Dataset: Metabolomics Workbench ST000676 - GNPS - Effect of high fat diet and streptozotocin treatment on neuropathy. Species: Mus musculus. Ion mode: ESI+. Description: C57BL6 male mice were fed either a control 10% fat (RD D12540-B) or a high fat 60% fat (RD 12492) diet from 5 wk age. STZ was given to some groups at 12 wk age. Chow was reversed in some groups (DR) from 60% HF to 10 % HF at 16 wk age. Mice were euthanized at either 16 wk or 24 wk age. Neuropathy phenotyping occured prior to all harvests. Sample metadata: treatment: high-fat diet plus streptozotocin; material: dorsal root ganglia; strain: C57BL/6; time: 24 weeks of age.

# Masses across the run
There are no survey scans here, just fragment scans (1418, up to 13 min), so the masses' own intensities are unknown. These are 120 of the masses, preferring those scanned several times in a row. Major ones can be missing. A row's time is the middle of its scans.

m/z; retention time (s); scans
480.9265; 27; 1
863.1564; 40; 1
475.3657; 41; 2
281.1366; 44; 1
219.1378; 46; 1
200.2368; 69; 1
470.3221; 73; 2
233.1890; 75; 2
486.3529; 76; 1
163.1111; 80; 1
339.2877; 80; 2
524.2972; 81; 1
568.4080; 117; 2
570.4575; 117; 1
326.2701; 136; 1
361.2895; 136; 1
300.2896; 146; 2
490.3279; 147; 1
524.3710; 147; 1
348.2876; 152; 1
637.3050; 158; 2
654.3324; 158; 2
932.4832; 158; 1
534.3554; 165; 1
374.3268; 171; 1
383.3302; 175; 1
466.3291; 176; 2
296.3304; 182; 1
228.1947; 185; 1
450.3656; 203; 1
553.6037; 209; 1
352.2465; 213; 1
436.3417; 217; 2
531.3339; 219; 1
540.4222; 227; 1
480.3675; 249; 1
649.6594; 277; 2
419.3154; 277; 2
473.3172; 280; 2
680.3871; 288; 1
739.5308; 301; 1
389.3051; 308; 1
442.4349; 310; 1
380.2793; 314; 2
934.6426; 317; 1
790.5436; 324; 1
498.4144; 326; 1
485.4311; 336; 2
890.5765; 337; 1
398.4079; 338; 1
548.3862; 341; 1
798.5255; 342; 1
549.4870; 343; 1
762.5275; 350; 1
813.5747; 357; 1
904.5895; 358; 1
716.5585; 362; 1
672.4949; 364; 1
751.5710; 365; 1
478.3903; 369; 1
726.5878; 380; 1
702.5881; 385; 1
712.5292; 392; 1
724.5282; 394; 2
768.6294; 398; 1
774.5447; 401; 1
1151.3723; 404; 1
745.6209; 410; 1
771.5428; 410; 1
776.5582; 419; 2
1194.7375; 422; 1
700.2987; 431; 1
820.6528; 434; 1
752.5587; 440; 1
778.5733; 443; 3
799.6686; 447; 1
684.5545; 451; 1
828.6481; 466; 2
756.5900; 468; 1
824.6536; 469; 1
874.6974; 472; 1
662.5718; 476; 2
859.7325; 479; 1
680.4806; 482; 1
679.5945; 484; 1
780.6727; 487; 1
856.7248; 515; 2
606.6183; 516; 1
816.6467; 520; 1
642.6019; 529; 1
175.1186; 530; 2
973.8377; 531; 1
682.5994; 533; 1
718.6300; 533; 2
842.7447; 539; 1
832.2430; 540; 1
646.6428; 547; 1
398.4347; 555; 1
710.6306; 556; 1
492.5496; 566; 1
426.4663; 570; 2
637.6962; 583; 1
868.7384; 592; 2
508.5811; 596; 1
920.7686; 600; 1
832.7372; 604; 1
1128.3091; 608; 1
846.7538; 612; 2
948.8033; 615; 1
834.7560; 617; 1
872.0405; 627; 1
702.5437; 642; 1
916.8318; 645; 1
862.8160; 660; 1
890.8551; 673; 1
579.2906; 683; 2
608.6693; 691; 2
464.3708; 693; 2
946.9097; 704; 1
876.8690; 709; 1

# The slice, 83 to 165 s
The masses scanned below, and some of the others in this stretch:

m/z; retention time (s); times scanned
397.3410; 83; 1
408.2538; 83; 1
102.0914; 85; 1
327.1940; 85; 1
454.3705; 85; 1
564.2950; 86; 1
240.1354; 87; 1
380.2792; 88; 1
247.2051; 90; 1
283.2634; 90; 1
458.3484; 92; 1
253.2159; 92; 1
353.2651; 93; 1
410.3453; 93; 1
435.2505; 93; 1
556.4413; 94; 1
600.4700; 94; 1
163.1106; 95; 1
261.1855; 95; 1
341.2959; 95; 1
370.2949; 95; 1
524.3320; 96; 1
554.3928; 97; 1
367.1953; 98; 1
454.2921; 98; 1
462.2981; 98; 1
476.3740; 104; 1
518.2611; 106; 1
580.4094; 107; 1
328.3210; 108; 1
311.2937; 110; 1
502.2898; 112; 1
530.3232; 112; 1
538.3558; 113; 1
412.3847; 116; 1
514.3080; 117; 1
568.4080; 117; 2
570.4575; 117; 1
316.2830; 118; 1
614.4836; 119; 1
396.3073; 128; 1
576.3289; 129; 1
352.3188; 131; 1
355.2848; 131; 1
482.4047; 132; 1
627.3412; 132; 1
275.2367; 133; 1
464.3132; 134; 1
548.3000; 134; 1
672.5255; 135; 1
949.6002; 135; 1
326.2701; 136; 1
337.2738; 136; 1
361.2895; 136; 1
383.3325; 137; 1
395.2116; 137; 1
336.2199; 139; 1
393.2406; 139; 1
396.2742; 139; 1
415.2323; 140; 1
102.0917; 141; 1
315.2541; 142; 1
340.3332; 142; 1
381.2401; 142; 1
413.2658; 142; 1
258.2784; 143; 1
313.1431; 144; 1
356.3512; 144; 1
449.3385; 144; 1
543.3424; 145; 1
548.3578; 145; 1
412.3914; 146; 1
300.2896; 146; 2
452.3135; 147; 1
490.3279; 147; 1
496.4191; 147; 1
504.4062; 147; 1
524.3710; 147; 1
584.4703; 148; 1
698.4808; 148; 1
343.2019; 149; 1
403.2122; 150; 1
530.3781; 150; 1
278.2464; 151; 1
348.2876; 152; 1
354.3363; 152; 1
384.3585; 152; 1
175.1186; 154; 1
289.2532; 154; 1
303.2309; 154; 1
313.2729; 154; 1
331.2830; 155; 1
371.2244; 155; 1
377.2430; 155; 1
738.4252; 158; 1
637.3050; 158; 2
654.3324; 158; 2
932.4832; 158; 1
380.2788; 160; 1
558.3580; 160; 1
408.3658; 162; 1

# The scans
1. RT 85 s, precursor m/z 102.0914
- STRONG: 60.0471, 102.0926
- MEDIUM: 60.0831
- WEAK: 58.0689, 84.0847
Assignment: Best ion formula, uncertain: C5H12NO+.

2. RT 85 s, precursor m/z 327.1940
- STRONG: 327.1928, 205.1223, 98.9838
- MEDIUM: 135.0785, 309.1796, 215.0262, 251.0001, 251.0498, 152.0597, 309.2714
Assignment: Best ion formula, uncertain: C21H27O3+. A better scan would help confirm this.

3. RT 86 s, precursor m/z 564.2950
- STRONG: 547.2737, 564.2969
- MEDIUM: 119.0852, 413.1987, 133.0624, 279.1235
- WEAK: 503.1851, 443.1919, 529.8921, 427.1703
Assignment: Best ion formula, uncertain: C33H42NO7+. A better scan would help confirm this.

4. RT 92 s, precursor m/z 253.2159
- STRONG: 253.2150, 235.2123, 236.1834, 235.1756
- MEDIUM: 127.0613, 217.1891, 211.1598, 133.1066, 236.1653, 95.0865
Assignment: Best ion formula, uncertain: C16H29O2+. A better scan would help confirm this.

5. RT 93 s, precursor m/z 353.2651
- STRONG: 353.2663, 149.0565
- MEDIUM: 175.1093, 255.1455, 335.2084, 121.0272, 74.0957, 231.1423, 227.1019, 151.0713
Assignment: Fragments with one fitting formula: 74.0957 C4H12N+. No confident formula. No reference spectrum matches.

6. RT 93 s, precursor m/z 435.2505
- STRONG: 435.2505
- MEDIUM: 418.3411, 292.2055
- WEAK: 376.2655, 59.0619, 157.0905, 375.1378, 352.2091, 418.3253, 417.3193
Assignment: Best ion formula, uncertain: C23H40KO5+. This ion alone may not settle the call.

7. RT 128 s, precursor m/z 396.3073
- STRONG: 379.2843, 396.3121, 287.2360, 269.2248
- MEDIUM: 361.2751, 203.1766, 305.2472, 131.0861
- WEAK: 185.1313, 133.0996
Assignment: Fragments with one fitting formula: 131.0861 C10H11+. No confident formula. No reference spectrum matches.

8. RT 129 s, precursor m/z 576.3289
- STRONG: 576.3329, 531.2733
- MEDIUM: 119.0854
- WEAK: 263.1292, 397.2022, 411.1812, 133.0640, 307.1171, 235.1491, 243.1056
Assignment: Precursor loses C2H7N to 531.2733. Fragments with one fitting formula: 119.0854 C9H11+. No confident formula. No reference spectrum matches.

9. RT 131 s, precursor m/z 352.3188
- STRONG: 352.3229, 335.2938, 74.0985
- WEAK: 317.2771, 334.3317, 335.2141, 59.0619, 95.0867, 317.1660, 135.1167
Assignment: Best ion formula, uncertain: C22H42NO2+. A better scan would help confirm this.

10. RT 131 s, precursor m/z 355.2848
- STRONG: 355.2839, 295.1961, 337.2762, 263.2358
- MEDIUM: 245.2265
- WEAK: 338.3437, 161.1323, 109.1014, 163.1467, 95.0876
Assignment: Composition C21H39O4+; not identified further. A better scan would help confirm this.

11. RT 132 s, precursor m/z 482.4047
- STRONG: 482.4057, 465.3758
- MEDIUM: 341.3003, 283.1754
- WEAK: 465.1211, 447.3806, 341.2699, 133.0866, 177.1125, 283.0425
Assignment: Ion C25H56NO7+, likely [M+NH4]+ of C25H52O7; structure open. A better scan would help confirm this.
Fragment ions:
  283.1754 C12H27O7+
  465.3758 C25H53O7+ loss of NH3
  482.4057 precursor
Candidates for C25H52O7 [M+NH4]+, with the chance of each:
  CCCCCCCCCCCCCOCCOCCOCCOCCOCCOCCO 23%
  CCCCCCCCCCCC(C)OCCOCCOCCOCCOCCOCCO (in silico) 4%
  not listed 73%

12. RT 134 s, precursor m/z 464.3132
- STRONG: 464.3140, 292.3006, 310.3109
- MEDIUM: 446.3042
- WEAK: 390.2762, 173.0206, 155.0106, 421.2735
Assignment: [M+H]+ of LPE O-18:2, C23H46NO6P.
Fragment ions:
  292.3006 C20H38N+
  310.3109 C20H40NO+
  390.2762 C20H41NO4P+ loss of C3H6O2
  446.3042 C23H45NO5P+ loss of H2O
  464.3140 precursor

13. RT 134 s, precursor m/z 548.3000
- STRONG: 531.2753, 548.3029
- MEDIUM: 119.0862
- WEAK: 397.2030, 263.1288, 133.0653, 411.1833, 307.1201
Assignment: Ion C33H42NO6+, likely [M+NH4]+ of C33H38O6; structure open.
Fragment ions:
  119.0862 C9H11+
  133.0653 C9H9O+
  263.1288 C15H19O4+
  531.2753 C33H39O6+ loss of NH3
  548.3029 precursor

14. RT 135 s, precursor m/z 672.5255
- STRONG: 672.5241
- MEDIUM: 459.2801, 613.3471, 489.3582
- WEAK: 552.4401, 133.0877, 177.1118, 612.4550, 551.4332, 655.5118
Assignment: Best ion formula, uncertain: C34H74NO11+. A better scan would help confirm this.

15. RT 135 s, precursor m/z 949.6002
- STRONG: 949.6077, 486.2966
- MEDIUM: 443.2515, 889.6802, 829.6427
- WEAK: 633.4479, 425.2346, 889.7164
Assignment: Appears at about the same time as scan 12, and the two masses fit one molecule, C23H46NO6P, as [M+H]+ there and [2M+Na]+ here. Likely the lipid LPE O-18:2 (C23H46NO6P, [2M+Na]+). This ion alone may not settle the call.
Fragment ions:
  829.6427 C44H91N2NaO8P+
  949.6077 precursor

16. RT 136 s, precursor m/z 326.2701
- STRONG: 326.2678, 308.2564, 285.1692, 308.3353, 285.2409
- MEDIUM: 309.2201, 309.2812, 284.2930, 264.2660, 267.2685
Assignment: Best ion formula, uncertain: C19H36NO3+. A better scan would help confirm this.

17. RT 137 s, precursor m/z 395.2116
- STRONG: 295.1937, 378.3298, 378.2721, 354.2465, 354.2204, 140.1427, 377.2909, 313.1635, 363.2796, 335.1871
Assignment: Fragments with one fitting formula: 140.1427 C9H18N+. No confident formula. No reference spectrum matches.

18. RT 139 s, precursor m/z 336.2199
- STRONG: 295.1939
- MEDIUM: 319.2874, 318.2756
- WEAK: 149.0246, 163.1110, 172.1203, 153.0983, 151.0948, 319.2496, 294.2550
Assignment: Formula candidates: C16H34NO4S+ 0.12. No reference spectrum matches.

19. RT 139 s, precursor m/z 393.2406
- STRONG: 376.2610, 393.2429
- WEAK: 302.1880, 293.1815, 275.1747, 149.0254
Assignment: Composition C21H38KO4+; not identified further. This ion alone may not settle the call. Much of the strong signal is not assigned to this ion.

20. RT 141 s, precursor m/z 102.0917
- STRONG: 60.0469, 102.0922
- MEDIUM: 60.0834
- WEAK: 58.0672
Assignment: Best ion formula, uncertain: C5H12NO+.

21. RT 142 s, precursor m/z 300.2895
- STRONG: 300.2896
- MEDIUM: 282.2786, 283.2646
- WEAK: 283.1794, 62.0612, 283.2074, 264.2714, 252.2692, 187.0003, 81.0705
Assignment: [M+H]+ of C18H37NO2; a weak lead is Palmitoylethanolamide, CCCCCCCCCCCCCCCC(=O)NCCO or something close to it.
Fragment ions:
  81.0705 C6H9+
  252.2692 C17H34N+ loss of CH4O2
  282.2786 C18H36NO+ loss of H2O
  283.2646 C18H35O2+ loss of NH3
  300.2896 precursor

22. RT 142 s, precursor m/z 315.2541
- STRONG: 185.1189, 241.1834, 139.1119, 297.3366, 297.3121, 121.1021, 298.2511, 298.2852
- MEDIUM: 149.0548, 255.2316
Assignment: Composition C18H35O4+; not identified further.

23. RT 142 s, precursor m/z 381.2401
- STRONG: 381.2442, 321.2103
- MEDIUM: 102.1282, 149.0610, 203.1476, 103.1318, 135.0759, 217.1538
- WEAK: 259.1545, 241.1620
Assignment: Best ion formula, uncertain: C25H33O3+. A better scan would help confirm this.

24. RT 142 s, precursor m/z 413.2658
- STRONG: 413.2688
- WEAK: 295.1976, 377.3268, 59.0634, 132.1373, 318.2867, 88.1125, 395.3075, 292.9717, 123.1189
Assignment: Best ion formula, uncertain: C24H38NaO4+. A better scan would help confirm this.

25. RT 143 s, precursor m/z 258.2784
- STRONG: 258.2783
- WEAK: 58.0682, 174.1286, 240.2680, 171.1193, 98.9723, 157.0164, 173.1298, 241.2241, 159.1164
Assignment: Best ion formula, uncertain: C16H36NO+.

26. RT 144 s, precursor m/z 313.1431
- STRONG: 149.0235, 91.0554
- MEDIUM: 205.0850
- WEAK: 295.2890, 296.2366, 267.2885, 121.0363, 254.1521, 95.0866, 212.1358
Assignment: Best ion formula, uncertain: C19H21O4+. This ion alone may not settle the call.
Fragment ions:
  149.0235 C8H5O3+
  205.0850 C12H13O3+

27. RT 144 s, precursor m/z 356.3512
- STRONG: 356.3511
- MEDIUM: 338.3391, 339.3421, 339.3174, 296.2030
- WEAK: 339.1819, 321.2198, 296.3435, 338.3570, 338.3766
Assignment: Best ion formula, uncertain: C22H46NO2+.

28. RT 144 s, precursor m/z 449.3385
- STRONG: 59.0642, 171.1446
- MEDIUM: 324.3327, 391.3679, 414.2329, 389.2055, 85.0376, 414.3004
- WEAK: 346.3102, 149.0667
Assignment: Precursor loses H2O + NH3 to 414.3004. No confident formula. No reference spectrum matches.

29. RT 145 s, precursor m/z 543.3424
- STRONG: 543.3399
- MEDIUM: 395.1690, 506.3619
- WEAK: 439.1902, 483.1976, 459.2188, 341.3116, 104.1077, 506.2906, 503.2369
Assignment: Best ion formula, uncertain: C27H53NaO7P+. This ion alone may not settle the call.

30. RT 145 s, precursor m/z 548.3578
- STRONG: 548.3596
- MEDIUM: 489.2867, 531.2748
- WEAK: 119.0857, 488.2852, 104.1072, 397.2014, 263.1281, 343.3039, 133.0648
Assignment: Best ion formula, uncertain: C26H54NNaO7P+. What was isolated is the M+2 isotope of that ion.

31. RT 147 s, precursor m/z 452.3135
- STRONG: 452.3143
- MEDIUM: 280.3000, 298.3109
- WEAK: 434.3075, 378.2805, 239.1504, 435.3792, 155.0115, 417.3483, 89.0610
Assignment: Best ion formula, uncertain: C22H47NO6P+. A better scan would help confirm this.
Fragment ions:
  239.1504 C13H21NO3+•
  280.3000 C19H38N+
  298.3109 C19H40NO+
  452.3143 precursor

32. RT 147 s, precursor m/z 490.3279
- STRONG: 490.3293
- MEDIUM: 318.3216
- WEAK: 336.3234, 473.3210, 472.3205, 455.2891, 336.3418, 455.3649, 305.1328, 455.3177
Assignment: Best ion formula, uncertain: C25H49NO6P+. A better scan would help confirm this.

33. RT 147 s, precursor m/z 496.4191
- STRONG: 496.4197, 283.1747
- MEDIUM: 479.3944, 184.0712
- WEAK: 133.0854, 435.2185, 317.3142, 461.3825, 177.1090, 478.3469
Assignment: Ion C26H58NO7+, likely [M+NH4]+ of C26H54O7; structure open. A better scan would help confirm this.
Fragment ions:
  283.1747 C12H27O7+
  461.3825 C26H53O6+ loss of H2O + NH3
  479.3944 C26H55O7+ loss of NH3
  496.4197 precursor

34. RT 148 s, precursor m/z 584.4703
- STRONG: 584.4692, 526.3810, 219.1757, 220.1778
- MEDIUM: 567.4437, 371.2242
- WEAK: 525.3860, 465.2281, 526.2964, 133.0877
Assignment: Best ion formula, uncertain: C30H66NO9+. A better scan would help confirm this.

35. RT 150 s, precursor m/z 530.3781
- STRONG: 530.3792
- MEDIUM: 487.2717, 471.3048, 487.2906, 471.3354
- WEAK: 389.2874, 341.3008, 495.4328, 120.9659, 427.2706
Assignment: Precursor loses C3H9N to 471.3048. No confident formula. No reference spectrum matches.

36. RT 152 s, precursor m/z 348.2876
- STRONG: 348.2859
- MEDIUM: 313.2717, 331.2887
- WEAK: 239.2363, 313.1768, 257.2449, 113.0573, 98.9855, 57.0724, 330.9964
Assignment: Composition C20H39NNaO2+; not identified further. This ion alone may not settle the call.

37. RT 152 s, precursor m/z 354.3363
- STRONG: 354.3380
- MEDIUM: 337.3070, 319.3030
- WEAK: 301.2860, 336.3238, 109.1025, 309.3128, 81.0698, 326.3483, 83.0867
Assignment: Best ion formula, uncertain: C22H44NO2+.

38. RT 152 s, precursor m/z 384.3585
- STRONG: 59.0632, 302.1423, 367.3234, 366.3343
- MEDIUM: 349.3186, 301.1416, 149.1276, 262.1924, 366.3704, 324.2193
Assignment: Fragments with one fitting formula: 149.1276 C6H17N2O2+. No confident formula. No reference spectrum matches.

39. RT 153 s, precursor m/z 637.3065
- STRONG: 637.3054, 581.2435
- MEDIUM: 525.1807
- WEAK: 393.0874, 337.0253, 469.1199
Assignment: Best ion formula, uncertain: C33H51O8P2+. This ion alone may not settle the call.
Fragment ions:
  393.0874 C15H23O8P2+
  469.1199 C21H27O8P2+
  525.1807 C25H35O8P2+
  581.2435 C29H43O8P2+ loss of C4H8
  637.3054 precursor

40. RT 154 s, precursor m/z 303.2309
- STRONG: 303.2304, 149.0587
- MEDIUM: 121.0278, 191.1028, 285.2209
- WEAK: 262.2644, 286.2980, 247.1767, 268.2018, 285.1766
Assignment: Best ion formula, uncertain: C20H31O2+.
Fragment ions:
  121.0278 C7H5O2+
  149.0587 C9H9O2+
  285.2209 C20H29O+ loss of H2O
  303.2304 precursor

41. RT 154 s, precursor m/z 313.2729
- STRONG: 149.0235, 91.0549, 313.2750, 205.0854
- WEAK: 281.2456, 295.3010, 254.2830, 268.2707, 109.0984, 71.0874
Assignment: Best ion formula, uncertain: C19H37O3+. This ion alone may not settle the call.

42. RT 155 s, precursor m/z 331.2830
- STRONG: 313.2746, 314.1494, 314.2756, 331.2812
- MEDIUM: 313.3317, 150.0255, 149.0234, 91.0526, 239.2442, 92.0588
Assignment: A weak lead: MG 16:0, C19H38O4, [M+H]+.

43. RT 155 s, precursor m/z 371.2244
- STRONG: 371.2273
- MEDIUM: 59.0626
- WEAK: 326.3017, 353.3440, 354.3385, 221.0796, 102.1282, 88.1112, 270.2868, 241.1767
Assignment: Fragments with one fitting formula: 102.1282 C6H16N+, 88.1112 C5H14N+. No confident formula. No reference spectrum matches.

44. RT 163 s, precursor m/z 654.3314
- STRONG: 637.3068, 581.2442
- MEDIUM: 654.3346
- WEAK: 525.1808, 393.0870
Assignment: Tentatively CC(C)(C)c1ccc(OP2(=O)OCC3(CO2)COP(=O)(Oc2ccc(C(C)(C)C)cc2C(C)(C)C)OC3)c(C(C)(C)C)c1 (C33H50O8P2, [M+NH4]+).
Fragment ions:
  525.1808 C25H35O8P2+
  581.2442 C29H43O8P2+ loss of C4H11N
  637.3068 C33H51O8P2+ loss of NH3
  654.3346 precursor
Candidates for C33H50O8P2 [M+NH4]+, with the chance of each:
  CC(C)(C)c1ccc(OP2(=O)OCC3(CO2)COP(=O)(Oc2ccc(C(C)(C)C)cc2C(C)(C)C)OC3)c(C(C)(C)C)c1 63%
  not listed 37%

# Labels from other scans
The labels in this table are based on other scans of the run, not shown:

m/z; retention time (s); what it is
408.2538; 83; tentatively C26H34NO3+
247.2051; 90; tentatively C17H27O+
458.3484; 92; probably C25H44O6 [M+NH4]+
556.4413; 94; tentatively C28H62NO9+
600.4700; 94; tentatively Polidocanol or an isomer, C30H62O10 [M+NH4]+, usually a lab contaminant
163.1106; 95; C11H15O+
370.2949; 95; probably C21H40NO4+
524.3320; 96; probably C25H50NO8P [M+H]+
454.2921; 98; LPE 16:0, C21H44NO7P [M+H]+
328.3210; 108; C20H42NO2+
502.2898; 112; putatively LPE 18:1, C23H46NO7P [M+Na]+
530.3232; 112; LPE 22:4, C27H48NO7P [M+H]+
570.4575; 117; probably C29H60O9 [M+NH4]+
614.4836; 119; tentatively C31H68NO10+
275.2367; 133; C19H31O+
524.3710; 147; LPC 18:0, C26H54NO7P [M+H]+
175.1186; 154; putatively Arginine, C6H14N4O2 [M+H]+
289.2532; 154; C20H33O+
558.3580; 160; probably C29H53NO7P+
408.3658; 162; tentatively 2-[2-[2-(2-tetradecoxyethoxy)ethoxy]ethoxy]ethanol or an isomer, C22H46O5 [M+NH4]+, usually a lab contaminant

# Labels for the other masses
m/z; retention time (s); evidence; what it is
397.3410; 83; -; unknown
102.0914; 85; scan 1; tentatively C5H12NO+
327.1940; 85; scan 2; tentatively C21H27O3+
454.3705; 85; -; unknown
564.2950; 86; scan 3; tentatively C33H42NO7+
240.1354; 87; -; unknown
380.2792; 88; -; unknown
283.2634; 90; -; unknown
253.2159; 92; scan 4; tentatively C16H29O2+
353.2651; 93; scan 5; unknown
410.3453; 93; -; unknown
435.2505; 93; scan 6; tentatively C23H40KO5+
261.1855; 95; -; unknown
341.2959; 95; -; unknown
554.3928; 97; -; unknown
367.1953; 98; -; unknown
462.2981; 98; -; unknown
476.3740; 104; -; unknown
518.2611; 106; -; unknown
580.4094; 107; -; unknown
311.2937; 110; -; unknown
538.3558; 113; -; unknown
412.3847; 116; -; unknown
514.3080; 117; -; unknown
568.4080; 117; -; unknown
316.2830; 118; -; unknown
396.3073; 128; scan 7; unknown
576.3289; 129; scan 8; unknown
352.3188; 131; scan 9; tentatively C22H42NO2+
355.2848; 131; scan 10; probably C21H39O4+
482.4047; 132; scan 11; probably C25H52O7 [M+NH4]+
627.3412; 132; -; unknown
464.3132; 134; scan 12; LPE O-18:2, C23H46NO6P [M+H]+
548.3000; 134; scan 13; probably C33H38O6 [M+NH4]+
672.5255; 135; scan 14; tentatively C34H74NO11+
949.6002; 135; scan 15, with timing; probably [2M+Na]+ of the molecule that gives 464.3132 (LPE O-18:2)
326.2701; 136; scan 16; tentatively C19H36NO3+
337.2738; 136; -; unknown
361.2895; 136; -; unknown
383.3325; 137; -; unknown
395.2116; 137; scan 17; unknown
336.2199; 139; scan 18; unknown
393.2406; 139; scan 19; probably C21H38KO4+ (the spectrum may be mixed)
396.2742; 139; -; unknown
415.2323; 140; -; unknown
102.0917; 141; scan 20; tentatively C5H12NO+
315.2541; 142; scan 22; probably C18H35O4+
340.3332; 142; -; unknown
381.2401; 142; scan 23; tentatively C25H33O3+
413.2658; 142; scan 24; tentatively C24H38NaO4+
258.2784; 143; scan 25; tentatively C16H36NO+
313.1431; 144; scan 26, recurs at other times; tentatively C19H21O4+ (perhaps background, or a peak's tail)
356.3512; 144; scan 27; tentatively C22H46NO2+
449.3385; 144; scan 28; unknown
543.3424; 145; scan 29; tentatively C27H53NaO7P+
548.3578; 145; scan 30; perhaps an isotope peak of C26H54NNaO7P+
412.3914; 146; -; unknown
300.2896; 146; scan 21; tentatively Palmitoylethanolamide or an isomer, C18H37NO2 [M+H]+
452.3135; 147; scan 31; tentatively C22H47NO6P+
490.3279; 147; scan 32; tentatively C25H49NO6P+
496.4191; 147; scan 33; probably C26H54O7 [M+NH4]+
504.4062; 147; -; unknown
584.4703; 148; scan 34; tentatively C30H66NO9+
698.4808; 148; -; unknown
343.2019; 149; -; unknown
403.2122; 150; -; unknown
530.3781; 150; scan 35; unknown
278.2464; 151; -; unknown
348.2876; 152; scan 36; probably C20H39NNaO2+
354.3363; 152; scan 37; tentatively C22H44NO2+
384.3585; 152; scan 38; unknown
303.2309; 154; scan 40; tentatively C20H31O2+
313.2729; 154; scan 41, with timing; probably [M+H-H2O]+ of the molecule that gives 331.2830 (tentatively MG 16:0)
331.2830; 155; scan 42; tentatively MG 16:0, C19H38O4 [M+H]+
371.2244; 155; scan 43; unknown
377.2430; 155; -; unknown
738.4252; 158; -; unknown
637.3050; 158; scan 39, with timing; probably [M+H]+ of the molecule that gives 654.3324 (C33H50O8P2), usually a lab contaminant
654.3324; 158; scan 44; tentatively CC(C)(C)c1ccc(OP2(=O)OCC3(CO2)COP(=O)(Oc2ccc(C(C)(C)C)cc2C(C)(C)C)OC3)c(C(C)(C)C)c1, C33H50O8P2 [M+NH4]+, usually a lab contaminant
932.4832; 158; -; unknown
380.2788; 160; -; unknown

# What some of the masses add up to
- At 134 s, 2 masses probably come from one molecule, LPE O-18:2 (C23H46NO6P): 464.3132 [M+H]+ and 949.6002 [2M+Na]+.
- At 155 s, 2 masses probably come from one molecule, tentatively MG 16:0 (C19H38O4): 331.2830 [M+H]+ and 313.2729 [M+H-H2O]+.
- At 158 s, 2 masses probably come from one molecule, tentatively CC(C)(C)c1ccc(OP2(=O)OCC3(CO2)COP(=O)(Oc2ccc(C(C)(C)C)cc2C(C)(C)C)OC3)c(C(C)(C)C)c1 (C33H50O8P2), usually a lab contaminant: 654.3324 [M+NH4]+ and 637.3050 [M+H]+.